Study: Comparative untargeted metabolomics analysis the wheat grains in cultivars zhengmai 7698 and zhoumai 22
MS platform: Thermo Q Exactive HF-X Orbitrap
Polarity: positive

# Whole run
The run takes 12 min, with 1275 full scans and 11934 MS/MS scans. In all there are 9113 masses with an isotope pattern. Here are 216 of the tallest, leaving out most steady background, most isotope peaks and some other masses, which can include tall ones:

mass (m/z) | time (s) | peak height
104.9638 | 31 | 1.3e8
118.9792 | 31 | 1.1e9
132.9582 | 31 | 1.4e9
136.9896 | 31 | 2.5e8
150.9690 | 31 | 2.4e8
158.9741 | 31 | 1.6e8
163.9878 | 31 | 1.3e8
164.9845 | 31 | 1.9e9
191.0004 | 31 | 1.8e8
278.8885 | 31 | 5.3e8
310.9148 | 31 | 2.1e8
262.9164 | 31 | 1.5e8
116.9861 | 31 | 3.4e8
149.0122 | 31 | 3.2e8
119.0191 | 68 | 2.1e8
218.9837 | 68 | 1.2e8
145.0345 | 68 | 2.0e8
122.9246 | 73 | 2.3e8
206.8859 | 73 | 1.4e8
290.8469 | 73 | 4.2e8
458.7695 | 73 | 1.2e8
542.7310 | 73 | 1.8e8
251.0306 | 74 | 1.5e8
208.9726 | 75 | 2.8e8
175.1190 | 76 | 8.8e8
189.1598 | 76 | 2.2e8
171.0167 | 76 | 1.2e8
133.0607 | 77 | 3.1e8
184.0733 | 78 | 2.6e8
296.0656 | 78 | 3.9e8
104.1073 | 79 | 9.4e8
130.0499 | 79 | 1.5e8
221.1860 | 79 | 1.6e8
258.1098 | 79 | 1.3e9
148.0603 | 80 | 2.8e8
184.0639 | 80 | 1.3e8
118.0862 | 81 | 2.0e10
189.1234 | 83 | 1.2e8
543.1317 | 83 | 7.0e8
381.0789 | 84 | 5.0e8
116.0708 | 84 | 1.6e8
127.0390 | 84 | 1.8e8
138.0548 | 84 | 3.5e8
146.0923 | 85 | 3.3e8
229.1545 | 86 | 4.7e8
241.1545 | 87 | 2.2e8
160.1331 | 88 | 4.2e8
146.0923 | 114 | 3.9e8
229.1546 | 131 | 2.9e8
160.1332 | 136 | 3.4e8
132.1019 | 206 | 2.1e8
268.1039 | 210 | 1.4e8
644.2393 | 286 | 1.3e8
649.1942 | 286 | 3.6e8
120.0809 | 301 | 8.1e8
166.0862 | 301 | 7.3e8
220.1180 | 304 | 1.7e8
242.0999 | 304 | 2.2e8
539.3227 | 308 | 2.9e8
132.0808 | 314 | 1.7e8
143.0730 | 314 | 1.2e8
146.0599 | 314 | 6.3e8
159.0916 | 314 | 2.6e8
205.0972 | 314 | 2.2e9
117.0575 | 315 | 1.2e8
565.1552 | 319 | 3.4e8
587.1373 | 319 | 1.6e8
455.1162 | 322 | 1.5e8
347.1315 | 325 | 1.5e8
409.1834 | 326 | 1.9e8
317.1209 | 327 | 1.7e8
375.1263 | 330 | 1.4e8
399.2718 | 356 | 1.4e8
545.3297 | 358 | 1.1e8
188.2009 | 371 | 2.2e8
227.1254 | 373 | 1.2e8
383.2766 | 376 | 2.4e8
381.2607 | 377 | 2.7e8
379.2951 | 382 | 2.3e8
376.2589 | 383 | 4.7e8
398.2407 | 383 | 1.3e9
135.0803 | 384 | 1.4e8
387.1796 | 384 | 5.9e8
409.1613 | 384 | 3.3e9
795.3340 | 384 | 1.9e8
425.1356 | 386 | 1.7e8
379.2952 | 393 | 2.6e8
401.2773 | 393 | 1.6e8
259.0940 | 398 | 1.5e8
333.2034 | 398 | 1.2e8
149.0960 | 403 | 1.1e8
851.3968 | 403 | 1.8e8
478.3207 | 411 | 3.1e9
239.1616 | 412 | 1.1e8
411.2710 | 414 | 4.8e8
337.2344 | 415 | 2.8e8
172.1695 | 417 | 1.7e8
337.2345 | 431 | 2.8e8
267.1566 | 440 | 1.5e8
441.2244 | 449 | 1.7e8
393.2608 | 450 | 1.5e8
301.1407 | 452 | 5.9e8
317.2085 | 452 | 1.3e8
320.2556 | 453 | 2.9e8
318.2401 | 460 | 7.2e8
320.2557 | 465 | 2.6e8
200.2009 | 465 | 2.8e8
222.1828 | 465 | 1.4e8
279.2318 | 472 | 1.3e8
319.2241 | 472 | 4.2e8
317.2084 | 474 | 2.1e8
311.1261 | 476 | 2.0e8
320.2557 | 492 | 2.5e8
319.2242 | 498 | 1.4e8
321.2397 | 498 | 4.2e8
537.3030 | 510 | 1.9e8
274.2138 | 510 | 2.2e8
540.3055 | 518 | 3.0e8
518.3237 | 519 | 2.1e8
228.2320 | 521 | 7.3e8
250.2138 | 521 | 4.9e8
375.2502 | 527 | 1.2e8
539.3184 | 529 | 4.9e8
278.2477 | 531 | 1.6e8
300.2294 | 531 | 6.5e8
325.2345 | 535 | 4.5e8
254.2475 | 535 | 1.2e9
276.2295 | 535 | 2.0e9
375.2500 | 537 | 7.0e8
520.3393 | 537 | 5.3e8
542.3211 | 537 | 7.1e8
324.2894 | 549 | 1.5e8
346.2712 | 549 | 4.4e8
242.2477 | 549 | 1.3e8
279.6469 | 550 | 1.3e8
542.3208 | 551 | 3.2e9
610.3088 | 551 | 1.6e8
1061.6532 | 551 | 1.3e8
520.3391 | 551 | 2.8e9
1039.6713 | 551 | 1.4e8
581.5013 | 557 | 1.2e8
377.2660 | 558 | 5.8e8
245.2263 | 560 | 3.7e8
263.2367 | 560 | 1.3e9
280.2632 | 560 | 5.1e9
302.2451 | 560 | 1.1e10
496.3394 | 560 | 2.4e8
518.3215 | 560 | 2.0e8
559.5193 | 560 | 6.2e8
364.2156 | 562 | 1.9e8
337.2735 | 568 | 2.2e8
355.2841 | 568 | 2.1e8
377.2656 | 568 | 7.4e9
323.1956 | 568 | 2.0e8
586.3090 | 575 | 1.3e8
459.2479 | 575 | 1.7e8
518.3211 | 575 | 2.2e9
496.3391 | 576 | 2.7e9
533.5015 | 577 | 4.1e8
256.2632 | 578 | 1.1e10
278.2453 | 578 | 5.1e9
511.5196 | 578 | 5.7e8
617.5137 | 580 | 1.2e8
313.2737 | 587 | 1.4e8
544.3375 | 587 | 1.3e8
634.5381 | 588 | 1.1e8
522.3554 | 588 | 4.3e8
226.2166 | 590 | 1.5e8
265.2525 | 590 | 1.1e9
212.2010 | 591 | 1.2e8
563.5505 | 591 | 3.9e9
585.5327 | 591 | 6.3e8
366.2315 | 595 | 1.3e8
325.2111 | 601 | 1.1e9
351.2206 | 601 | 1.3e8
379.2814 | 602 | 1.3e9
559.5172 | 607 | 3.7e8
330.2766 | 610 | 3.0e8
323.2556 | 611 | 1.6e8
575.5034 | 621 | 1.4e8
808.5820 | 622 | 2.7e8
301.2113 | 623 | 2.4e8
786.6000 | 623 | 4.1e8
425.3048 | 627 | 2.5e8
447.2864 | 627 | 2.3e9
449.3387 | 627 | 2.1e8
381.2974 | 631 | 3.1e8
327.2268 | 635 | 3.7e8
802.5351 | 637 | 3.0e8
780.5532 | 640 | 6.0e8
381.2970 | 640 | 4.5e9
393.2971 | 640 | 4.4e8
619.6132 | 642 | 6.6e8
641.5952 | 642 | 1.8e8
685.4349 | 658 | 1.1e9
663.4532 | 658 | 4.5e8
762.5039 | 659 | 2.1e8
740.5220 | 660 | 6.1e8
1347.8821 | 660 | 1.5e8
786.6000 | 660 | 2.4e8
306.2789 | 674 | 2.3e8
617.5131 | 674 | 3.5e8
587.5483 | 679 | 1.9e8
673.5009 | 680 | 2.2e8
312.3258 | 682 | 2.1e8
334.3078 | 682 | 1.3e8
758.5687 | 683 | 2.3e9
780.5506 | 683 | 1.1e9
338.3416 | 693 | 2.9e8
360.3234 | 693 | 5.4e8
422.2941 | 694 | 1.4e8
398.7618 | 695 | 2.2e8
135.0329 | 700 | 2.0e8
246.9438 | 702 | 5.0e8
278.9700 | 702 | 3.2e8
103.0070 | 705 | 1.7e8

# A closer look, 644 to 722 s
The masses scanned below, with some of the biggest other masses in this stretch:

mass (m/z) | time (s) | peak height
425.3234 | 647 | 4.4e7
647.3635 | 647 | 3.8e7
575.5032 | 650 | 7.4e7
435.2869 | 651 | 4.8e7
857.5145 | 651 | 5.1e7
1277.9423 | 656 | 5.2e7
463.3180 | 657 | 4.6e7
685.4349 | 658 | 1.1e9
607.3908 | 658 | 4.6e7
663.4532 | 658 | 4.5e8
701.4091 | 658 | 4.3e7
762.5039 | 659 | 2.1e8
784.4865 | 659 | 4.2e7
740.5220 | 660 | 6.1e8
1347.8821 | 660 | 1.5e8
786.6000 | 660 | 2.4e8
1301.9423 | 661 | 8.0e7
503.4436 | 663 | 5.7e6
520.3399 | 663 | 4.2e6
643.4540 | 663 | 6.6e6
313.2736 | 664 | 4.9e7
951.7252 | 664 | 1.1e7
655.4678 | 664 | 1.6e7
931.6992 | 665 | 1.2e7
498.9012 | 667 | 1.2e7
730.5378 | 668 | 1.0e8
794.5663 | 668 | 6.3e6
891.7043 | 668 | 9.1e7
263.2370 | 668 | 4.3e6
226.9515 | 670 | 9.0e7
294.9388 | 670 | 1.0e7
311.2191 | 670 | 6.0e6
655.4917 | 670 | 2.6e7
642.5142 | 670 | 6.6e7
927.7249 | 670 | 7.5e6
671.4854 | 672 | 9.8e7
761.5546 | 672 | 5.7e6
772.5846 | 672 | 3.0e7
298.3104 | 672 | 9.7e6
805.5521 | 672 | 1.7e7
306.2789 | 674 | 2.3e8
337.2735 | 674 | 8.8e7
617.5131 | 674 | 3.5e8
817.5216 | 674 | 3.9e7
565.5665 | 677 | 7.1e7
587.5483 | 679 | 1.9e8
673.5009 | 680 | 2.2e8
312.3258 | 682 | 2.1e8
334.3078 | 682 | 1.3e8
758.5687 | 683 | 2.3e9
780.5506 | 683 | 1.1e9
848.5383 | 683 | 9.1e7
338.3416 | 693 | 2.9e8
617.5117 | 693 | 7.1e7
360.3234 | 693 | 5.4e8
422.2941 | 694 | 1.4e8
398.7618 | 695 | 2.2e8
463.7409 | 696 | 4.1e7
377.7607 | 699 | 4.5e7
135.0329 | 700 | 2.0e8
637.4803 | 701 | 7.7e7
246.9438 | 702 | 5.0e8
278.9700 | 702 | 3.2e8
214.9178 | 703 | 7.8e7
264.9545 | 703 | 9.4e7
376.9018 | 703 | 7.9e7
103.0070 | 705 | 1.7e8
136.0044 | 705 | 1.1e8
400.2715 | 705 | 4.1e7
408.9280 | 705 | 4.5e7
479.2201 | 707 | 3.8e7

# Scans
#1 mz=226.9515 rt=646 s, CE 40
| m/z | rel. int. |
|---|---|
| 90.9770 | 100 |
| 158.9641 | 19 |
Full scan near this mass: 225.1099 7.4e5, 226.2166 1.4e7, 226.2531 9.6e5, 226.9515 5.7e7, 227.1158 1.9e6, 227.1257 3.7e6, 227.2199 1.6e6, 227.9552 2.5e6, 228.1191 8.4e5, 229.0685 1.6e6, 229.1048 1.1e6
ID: Reads as salt cluster ion. (p = 0.97)

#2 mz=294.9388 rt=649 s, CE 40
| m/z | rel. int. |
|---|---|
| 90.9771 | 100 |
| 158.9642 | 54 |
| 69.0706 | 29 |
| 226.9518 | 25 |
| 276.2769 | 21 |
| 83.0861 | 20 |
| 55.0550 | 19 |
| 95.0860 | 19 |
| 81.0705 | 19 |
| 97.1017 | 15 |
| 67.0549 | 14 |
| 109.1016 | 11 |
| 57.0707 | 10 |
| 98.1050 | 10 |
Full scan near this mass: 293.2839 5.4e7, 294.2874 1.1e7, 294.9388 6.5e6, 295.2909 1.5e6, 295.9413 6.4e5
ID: Fragments with one fitting formula: 83.0861 C6H11+, 81.0705 C6H9+, 69.0706 C5H9+, 67.0549 C5H7+. Formula: undetermined. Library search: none. The spectrum may be mixed.

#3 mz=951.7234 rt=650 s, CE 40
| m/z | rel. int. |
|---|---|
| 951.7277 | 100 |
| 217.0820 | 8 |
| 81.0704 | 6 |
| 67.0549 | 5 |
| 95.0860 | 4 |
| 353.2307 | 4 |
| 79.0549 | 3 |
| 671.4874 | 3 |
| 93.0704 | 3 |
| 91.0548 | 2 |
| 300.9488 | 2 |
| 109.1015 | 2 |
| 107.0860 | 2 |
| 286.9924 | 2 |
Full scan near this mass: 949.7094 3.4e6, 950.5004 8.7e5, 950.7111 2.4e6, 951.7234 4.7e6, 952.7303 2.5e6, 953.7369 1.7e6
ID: Best ion formula, uncertain: C57H100NaO9+. (p = 0.87).
Assigned peaks:
- 67.0549 = C5H7+
- 79.0549 = C6H7+
- 81.0704 = C6H9+
- 91.0548 = C7H7+
- 93.0704 = C7H9+
- 95.0860 = C7H11+
- 107.0860 = C8H11+
- 109.1015 = C8H13+
- 353.2307 = C18H34NaO5+
- 951.7277 = C57H100NaO9+ (precursor)

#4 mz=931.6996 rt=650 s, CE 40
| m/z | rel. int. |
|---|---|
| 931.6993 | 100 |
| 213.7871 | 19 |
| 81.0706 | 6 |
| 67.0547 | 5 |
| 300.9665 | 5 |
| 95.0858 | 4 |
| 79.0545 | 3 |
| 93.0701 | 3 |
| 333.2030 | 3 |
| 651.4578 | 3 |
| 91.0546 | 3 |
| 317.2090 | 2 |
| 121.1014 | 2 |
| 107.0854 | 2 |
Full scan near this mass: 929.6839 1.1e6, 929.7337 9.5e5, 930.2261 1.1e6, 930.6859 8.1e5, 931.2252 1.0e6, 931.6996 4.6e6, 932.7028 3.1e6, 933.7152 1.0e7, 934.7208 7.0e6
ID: Fragments with one fitting formula: 121.1014 C9H13+, 107.0854 C8H11+, 95.0858 C7H11+, 93.0701 C7H9+, 91.0546 C7H7+, 81.0706 C6H9+, 79.0545 C6H7+, 67.0547 C5H7+. Formula: undetermined. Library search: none.

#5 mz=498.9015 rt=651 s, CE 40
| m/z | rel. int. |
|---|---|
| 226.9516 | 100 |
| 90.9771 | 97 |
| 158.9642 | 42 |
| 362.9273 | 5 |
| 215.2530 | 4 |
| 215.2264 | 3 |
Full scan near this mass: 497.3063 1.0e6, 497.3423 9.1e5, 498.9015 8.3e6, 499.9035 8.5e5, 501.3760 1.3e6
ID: Reads as salt cluster ion. (p = 0.96)

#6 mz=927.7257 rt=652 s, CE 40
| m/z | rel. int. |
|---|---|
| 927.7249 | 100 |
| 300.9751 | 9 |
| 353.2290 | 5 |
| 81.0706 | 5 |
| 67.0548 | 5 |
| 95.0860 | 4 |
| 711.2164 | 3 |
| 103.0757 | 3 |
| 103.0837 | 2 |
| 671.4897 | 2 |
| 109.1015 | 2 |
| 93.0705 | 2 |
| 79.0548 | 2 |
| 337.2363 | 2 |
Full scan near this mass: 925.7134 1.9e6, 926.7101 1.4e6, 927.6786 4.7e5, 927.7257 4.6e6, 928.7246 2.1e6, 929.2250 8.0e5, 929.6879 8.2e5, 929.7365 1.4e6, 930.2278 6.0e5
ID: Best ion formula, uncertain: C55H100NaO9+. (p = 0.83).
Assigned peaks:
- 67.0548 = C5H7+
- 79.0548 = C6H7+
- 81.0706 = C6H9+
- 93.0705 = C7H9+
- 95.0860 = C7H11+
- 103.0757 = C5H11O2+
- 109.1015 = C8H13+
- 337.2363 = C18H34NaO4+
- 671.4897 = C39H68NaO7+
- 927.7249 = C55H100NaO9+ (precursor)

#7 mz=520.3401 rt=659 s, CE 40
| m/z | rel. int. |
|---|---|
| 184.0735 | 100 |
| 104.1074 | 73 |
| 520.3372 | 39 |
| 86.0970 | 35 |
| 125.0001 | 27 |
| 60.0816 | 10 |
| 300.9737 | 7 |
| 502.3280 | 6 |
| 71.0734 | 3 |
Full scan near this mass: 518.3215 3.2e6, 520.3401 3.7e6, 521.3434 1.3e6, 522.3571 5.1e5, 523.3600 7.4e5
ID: lysophosphatidylcholine; LPC 18:2; C26H50NO7P; [M+H]+.
Assigned peaks:
- 60.0816 = C3H10N+
- 86.0970 = C5H12N+
- 104.1074 = C5H14NO+
- 125.0001 = C2H6O4P+
- 184.0735 = C5H15NO4P+
- 520.3372 = C26H51NO7P+ (precursor)

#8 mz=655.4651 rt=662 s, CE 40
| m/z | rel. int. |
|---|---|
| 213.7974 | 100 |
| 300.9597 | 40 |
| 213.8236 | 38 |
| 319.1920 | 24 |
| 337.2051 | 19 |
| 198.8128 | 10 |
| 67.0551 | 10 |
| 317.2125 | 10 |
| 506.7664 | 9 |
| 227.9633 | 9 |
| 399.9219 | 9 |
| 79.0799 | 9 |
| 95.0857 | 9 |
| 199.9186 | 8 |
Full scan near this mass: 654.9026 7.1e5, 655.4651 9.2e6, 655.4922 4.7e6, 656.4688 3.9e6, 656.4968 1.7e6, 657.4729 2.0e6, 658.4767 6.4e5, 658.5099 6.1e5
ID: Fragments with one fitting formula: 95.0857 C7H11+, 67.0551 C5H7+. Formula: undetermined. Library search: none.

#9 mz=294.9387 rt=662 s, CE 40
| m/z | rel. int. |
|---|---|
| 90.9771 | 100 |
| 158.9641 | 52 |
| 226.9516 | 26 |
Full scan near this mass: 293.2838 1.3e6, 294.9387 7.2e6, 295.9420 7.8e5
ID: Reads as salt cluster ion. (p = 0.80)

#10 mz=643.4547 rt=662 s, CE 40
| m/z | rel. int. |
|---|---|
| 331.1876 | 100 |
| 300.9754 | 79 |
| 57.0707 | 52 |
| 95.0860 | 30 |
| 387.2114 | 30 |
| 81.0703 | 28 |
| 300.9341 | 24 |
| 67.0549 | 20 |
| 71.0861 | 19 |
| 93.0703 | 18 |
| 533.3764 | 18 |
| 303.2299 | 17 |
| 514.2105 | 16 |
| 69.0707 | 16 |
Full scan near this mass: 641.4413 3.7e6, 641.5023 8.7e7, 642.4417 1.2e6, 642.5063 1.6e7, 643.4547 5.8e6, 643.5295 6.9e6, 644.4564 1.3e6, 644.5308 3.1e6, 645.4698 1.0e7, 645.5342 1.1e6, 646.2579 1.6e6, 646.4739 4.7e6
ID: Best ion formula, uncertain: C37H64NaO7+. (p = 0.51) The spectrum may be mixed.
Assigned peaks:
- 57.0707 = C4H9+
- 67.0549 = C5H7+
- 69.0707 = C5H9+
- 71.0861 = C5H11+
- 81.0703 = C6H9+
- 93.0703 = C7H9+
- 95.0860 = C7H11+
- 303.2299 = C18H32NaO2+
- 331.1876 = C18H28NaO4+

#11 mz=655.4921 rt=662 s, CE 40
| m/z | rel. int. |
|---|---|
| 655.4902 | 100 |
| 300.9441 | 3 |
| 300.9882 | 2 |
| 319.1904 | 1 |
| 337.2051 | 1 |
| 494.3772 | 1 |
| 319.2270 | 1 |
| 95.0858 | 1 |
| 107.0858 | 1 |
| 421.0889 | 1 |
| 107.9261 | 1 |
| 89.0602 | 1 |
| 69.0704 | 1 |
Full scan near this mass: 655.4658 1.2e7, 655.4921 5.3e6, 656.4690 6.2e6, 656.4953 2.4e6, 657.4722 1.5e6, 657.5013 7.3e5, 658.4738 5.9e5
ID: Best ion formula, uncertain: C39H68NaO6+. This scan alone may not settle the call. The spectrum may be mixed.

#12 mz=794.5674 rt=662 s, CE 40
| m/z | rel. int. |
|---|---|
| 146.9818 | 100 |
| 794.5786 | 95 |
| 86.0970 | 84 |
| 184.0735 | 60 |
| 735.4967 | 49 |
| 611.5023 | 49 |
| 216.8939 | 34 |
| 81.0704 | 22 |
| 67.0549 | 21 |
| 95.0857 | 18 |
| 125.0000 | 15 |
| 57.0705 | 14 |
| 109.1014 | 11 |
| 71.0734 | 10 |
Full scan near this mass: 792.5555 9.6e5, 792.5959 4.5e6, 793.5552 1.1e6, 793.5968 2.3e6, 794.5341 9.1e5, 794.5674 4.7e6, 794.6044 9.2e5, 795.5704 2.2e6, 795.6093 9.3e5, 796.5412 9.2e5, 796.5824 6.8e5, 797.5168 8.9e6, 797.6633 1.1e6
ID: Best ion formula, uncertain: C45H81NO8P+. (p = 0.88). Likely class: Glycerophospholipids. This scan alone may not settle the call.
Assigned peaks:
- 57.0705 = C4H9+
- 67.0549 = C5H7+
- 81.0704 = C6H9+
- 86.0970 = C5H12N+
- 95.0857 = C7H11+
- 109.1014 = C8H13+
- 125.0000 = C2H6O4P+
- 184.0735 = C5H15NO4P+
- 611.5023 = C33H72O7P+
- 735.4967 = C42H72O8P+ loss of C3H9N
- 794.5786 = C45H81NO8P+ (precursor)

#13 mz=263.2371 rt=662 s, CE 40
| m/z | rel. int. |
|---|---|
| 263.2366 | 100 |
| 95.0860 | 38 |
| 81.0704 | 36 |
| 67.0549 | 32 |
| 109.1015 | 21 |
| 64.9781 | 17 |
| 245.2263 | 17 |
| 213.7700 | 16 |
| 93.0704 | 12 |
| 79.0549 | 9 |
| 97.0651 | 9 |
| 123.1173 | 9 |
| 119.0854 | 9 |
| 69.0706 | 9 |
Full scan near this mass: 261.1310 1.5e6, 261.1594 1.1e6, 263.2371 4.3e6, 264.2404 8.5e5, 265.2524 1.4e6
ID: The ion is C18H31O+. (p = 1.00). Likely class: Fatty Acyls.
Assigned peaks:
- 67.0549 = C5H7+
- 69.0706 = C5H9+
- 79.0549 = C6H7+
- 81.0704 = C6H9+
- 93.0704 = C7H9+
- 95.0860 = C7H11+
- 97.0651 = C6H9O+
- 109.1015 = C8H13+
- 119.0854 = C9H11+
- 123.1173 = C9H15+
- 245.2263 = C18H29+ loss of H2O
- 263.2366 = C18H31O+ (precursor)

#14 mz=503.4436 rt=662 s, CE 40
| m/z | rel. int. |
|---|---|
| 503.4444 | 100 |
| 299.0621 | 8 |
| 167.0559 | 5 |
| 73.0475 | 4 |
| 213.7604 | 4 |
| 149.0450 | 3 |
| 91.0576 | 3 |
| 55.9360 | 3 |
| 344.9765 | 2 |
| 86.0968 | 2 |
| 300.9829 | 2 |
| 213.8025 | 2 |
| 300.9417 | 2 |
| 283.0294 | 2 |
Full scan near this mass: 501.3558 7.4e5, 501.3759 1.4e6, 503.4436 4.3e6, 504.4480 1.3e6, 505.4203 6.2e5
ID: Reads as siloxane background ion. (p = 0.95)

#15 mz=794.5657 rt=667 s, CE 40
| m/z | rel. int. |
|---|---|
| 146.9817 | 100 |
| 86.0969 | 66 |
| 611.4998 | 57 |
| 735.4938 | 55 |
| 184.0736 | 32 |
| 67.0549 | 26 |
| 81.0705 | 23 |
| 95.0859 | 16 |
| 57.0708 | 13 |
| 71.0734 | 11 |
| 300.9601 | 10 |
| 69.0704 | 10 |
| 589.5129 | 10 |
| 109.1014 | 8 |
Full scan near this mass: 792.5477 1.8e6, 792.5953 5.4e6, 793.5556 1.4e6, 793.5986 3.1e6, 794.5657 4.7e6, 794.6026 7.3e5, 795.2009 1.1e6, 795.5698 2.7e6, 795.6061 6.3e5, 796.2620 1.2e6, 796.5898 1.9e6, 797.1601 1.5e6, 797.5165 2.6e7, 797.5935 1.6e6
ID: Best ion formula, uncertain: C45H81NO8P+. This scan alone may not settle the call.

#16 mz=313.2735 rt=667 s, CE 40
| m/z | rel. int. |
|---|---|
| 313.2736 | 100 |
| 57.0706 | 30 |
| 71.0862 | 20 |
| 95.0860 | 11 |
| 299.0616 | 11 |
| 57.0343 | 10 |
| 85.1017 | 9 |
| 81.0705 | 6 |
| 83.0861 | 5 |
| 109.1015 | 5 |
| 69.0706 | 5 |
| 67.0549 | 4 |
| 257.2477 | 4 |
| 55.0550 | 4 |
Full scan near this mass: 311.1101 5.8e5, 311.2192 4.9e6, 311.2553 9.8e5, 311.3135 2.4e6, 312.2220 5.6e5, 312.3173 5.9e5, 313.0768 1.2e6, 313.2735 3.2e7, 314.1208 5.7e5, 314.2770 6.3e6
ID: The ion is C19H37O3+. Possibly formed in the source. (p = 1.00).
Assigned peaks:
- 55.0550 = C4H7+
- 57.0343 = C3H5O+
- 57.0706 = C4H9+
- 67.0549 = C5H7+
- 69.0706 = C5H9+
- 71.0862 = C5H11+
- 81.0705 = C6H9+
- 83.0861 = C6H11+
- 85.1017 = C6H13+
- 95.0860 = C7H11+
- 109.1015 = C8H13+
- 257.2477 = C16H33O2+ loss of C3H4O
- 313.2736 = C19H37O3+ (precursor)

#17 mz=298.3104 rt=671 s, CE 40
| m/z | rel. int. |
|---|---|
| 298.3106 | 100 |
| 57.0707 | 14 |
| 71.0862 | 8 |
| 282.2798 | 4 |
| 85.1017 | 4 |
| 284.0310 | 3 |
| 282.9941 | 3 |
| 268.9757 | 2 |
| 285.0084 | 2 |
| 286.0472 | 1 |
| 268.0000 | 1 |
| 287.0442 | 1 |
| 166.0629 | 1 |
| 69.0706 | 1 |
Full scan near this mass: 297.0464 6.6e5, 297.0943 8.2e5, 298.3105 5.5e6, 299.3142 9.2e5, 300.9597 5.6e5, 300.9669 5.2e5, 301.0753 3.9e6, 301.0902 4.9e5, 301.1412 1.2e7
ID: Likely formula C19H39NO ([M+H]+, ion C19H40NO+). (p = 0.95).
Assigned peaks:
- 57.0707 = C4H9+
- 69.0706 = C5H9+
- 71.0862 = C5H11+
- 85.1017 = C6H13+
- 282.2798 = C18H36NO+ loss of CH4
- 298.3106 = C19H40NO+ (precursor)

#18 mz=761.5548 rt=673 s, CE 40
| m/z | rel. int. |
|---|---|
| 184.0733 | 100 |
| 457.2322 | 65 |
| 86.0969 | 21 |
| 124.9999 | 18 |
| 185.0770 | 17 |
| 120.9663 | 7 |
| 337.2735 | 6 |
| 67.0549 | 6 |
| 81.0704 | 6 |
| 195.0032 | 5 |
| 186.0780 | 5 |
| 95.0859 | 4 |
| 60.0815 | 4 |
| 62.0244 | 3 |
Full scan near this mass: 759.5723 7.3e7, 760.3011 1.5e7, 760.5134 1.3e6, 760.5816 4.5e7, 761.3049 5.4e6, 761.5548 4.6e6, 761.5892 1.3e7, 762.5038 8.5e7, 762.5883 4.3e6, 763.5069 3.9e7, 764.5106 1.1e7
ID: Fragments with one fitting formula: 86.0969 C5H12N+, 81.0704 C6H9+, 67.0549 C5H7+. Formula: undetermined. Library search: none. The spectrum may be mixed.

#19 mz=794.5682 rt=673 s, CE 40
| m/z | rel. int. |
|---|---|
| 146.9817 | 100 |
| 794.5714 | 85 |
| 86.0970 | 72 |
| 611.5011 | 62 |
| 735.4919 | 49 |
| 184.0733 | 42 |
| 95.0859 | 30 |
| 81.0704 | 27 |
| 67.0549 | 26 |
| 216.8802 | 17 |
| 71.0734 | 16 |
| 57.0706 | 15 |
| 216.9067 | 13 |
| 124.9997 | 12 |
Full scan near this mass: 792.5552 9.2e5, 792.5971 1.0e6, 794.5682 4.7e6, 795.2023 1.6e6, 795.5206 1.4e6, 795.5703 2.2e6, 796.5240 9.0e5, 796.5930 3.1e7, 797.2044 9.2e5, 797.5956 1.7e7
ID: Best ion formula, uncertain: C43H82NNaO8P+.
Assigned peaks:
- 57.0706 = C4H9+
- 67.0549 = C5H7+
- 81.0704 = C6H9+
- 86.0970 = C5H12N+
- 95.0859 = C7H11+
- 146.9817 = C2H5NaO4P+
- 794.5714 = C43H82NNaO8P+ (precursor)

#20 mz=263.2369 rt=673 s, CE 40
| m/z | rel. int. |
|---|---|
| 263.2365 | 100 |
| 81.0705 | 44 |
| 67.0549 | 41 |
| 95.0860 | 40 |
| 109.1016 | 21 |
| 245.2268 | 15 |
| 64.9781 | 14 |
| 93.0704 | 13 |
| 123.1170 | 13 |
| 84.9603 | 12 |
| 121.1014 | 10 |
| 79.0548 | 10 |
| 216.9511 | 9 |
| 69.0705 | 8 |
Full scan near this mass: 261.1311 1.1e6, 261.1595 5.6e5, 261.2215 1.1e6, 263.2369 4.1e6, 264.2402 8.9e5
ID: The ion is C18H31O+. (p = 1.00). Likely class: Fatty Acyls. Possibly formed in the source.
Assigned peaks:
- 67.0549 = C5H7+
- 69.0705 = C5H9+
- 79.0548 = C6H7+
- 81.0705 = C6H9+
- 93.0704 = C7H9+
- 95.0860 = C7H11+
- 109.1016 = C8H13+
- 121.1014 = C9H13+
- 123.1170 = C9H15+
- 245.2268 = C18H29+ loss of H2O
- 263.2365 = C18H31O+ (precursor)

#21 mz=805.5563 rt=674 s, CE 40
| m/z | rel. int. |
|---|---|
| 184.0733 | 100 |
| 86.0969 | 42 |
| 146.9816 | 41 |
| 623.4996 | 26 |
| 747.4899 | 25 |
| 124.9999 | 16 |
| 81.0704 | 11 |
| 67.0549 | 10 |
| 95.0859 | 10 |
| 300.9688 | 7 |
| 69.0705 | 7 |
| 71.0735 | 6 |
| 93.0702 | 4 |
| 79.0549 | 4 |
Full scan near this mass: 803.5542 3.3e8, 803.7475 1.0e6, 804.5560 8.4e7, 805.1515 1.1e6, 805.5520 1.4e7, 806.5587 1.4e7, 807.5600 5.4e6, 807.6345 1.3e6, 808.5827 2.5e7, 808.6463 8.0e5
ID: Best ion formula, uncertain: C44H80NNaO8P+. The selected precursor is its M+1 isotope peak. (p = 0.76)

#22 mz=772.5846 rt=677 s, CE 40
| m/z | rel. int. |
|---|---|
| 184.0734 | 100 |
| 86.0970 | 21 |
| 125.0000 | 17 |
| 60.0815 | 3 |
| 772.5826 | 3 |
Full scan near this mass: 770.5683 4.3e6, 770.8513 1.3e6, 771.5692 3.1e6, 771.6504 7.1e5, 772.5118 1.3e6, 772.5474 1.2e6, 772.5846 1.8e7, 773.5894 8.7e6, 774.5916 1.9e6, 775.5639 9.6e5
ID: The ion is C43H83NO8P+. (p = 0.99).
Assigned peaks:
- 86.0970 = C5H12N+
- 125.0000 = C2H6O4P+
- 184.0734 = C5H15NO4P+
- 772.5826 = C43H83NO8P+ (precursor)

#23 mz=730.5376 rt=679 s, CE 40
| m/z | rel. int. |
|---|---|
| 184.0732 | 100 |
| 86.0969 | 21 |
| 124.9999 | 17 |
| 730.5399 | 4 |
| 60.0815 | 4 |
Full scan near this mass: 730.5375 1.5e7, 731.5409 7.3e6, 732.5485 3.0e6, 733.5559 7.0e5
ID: phosphatidylcholine; PC 32:2; C40H76NO8P; [M+H]+.
Assigned peaks:
- 86.0969 = C5H12N+
- 124.9999 = C2H6O4P+
- 184.0732 = C5H15NO4P+
- 730.5399 = C40H77NO8P+ (precursor)

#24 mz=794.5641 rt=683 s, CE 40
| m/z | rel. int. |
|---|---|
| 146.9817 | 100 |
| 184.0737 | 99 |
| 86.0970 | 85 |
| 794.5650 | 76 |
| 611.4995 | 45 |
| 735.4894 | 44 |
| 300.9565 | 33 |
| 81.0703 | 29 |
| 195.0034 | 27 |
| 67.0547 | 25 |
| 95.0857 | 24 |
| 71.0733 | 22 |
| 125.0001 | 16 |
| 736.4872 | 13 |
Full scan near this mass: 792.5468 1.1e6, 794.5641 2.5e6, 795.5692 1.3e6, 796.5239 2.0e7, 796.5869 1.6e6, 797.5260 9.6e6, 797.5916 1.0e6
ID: Best ion formula, uncertain: C43H82NNaO8P+. (p = 0.84). Likely class: Glycerophospholipids. This ion alone may not settle the call.
Assigned peaks:
- 67.0547 = C5H7+
- 81.0703 = C6H9+
- 86.0970 = C5H12N+
- 95.0857 = C7H11+
- 146.9817 = C2H5NaO4P+
- 195.0034 = C3H9NaO6P+
- 794.5650 = C43H82NNaO8P+ (precursor)

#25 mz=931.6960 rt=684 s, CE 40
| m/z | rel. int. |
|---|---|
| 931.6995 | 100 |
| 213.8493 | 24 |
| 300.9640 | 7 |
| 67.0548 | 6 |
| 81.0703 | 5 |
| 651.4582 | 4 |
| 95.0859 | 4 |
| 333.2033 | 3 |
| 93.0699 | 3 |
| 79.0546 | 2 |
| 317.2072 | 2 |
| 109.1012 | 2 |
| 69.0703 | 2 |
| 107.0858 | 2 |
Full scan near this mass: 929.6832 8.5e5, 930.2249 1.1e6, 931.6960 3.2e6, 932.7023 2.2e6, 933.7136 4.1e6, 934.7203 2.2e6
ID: Fragments with one fitting formula: 109.1012 C8H13+, 107.0858 C8H11+, 95.0859 C7H11+, 93.0699 C7H9+, 81.0703 C6H9+, 79.0546 C6H7+, 69.0703 C5H9+, 67.0548 C5H7+. Formula: undetermined. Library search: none.

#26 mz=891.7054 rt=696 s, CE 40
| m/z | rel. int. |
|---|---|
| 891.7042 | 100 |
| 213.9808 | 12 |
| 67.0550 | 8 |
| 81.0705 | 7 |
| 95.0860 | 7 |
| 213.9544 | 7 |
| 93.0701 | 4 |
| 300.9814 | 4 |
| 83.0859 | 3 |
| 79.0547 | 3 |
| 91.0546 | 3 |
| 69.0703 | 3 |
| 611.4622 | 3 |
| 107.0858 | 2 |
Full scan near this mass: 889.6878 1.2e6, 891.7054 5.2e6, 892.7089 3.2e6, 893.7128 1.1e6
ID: Best ion formula, uncertain: C55H96NaO7+. (p = 0.78).
Assigned peaks:
- 67.0550 = C5H7+
- 69.0703 = C5H9+
- 79.0547 = C6H7+
- 81.0705 = C6H9+
- 83.0859 = C6H11+
- 91.0546 = C7H7+
- 93.0701 = C7H9+
- 95.0860 = C7H11+
- 107.0858 = C8H11+
- 891.7042 = C55H96NaO7+ (precursor)

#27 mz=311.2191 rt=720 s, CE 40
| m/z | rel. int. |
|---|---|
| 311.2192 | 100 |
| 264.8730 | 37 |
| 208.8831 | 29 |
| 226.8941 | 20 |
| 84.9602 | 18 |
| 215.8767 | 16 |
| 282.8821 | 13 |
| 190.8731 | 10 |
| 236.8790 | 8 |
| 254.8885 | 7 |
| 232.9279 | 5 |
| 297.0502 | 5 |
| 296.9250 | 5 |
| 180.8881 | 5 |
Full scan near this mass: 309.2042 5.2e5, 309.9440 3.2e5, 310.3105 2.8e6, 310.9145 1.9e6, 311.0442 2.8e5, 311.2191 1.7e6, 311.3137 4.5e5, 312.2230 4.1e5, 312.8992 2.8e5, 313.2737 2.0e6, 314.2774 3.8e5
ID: Formula: undetermined. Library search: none. The spectrum may be mixed.

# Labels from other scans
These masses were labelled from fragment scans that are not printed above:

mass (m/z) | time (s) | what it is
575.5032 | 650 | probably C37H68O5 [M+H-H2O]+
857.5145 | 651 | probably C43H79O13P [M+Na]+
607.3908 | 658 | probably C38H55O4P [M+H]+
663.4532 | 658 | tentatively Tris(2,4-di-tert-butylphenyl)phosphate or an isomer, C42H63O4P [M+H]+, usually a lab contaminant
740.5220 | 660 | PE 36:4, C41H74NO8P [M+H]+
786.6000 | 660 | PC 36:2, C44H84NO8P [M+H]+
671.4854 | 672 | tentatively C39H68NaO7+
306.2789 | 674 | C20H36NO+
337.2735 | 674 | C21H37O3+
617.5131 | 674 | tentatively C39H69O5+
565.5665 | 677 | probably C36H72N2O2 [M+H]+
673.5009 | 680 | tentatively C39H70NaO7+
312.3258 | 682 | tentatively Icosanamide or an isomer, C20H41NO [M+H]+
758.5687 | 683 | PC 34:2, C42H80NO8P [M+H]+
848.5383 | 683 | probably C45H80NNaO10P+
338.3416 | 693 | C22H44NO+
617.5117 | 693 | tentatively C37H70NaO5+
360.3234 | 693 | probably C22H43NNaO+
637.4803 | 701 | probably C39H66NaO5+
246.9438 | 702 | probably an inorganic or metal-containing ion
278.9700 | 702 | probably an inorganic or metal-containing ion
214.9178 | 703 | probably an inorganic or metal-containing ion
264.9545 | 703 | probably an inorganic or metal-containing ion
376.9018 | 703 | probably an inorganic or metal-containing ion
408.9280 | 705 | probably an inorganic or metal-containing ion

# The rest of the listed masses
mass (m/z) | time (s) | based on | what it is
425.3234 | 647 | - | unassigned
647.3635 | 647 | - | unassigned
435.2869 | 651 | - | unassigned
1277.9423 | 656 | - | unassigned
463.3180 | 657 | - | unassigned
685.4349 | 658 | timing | probably [M+Na]+ of the molecule that gives 663.4532 (tentatively Tris(2,4-di-tert-butylphenyl)phosphate or an isomer), usually a lab contaminant
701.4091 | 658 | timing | probably [M+K]+ of the molecule that gives 663.4532 (tentatively Tris(2,4-di-tert-butylphenyl)phosphate or an isomer), usually a lab contaminant
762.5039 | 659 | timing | probably [M+Na]+ of the molecule that gives 740.5220 (PE 36:4)
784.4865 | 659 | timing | probably [M+2Na-H]+ of the molecule that gives 740.5220 (PE 36:4)
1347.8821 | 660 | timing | probably [2M+Na]+ of the molecule that gives 663.4532 (tentatively Tris(2,4-di-tert-butylphenyl)phosphate or an isomer), usually a lab contaminant
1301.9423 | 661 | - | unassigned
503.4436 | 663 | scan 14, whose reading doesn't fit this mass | unassigned
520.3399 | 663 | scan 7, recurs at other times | LPC 18:2, C26H50NO7P [M+H]+ (perhaps background, or a peak's tail)
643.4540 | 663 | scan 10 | tentatively C37H64NaO7+ (the spectrum may be mixed)
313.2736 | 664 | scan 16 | C19H37O3+
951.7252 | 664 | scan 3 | tentatively C57H100NaO9+
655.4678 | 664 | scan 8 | unassigned
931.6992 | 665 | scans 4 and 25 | unassigned
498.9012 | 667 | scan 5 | probably a salt cluster ion
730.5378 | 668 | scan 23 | PC 32:2, C40H76NO8P [M+H]+
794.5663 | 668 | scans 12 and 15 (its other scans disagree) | tentatively C45H81NO8P+
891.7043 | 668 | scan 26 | tentatively C55H96NaO7+
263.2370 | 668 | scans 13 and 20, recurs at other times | C18H31O+ (perhaps background, or a peak's tail)
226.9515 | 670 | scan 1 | probably a salt cluster ion
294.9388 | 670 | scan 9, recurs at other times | probably a salt cluster ion (perhaps background, or a peak's tail)
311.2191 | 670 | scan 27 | unassigned
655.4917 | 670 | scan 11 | tentatively C39H68NaO6+ (the spectrum may be mixed)
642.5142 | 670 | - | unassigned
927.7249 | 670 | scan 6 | tentatively C55H100NaO9+
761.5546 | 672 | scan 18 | unassigned
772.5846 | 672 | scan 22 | C43H83NO8P+
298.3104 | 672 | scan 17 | probably C19H39NO [M+H]+
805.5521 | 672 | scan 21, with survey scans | probably an isotope peak of 801.5477
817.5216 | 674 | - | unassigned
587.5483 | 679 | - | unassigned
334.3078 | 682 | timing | probably [M+Na]+ of the molecule that gives 312.3258 (tentatively Icosanamide or an isomer)
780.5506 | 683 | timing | probably [M+Na]+ of the molecule that gives 758.5687 (PC 34:2)
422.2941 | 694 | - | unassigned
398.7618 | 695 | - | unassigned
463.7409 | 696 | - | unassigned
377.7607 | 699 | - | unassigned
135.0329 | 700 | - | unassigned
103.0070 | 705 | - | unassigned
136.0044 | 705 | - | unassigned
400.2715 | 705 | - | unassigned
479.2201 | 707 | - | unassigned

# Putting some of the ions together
- At 658 s, 4 masses probably come from one molecule, tentatively Tris(2,4-di-tert-butylphenyl)phosphate or an isomer (C42H63O4P), usually a lab contaminant: 663.4532 [M+H]+, 685.4349 [M+Na]+, 701.4091 [M+K]+ and 1347.8821 [2M+Na]+.
- At 660 s, 3 masses probably come from one molecule, PE 36:4 (C41H74NO8P): 740.5220 [M+H]+, 762.5039 [M+Na]+ and 784.4865 [M+2Na-H]+.
- At 682 s, 2 masses probably come from one molecule, tentatively Icosanamide or an isomer (C20H41NO): 312.3258 [M+H]+ and 334.3078 [M+Na]+.
- At 683 s, 2 masses probably come from one molecule, PC 34:2 (C42H80NO8P): 758.5687 [M+H]+ and 780.5506 [M+Na]+.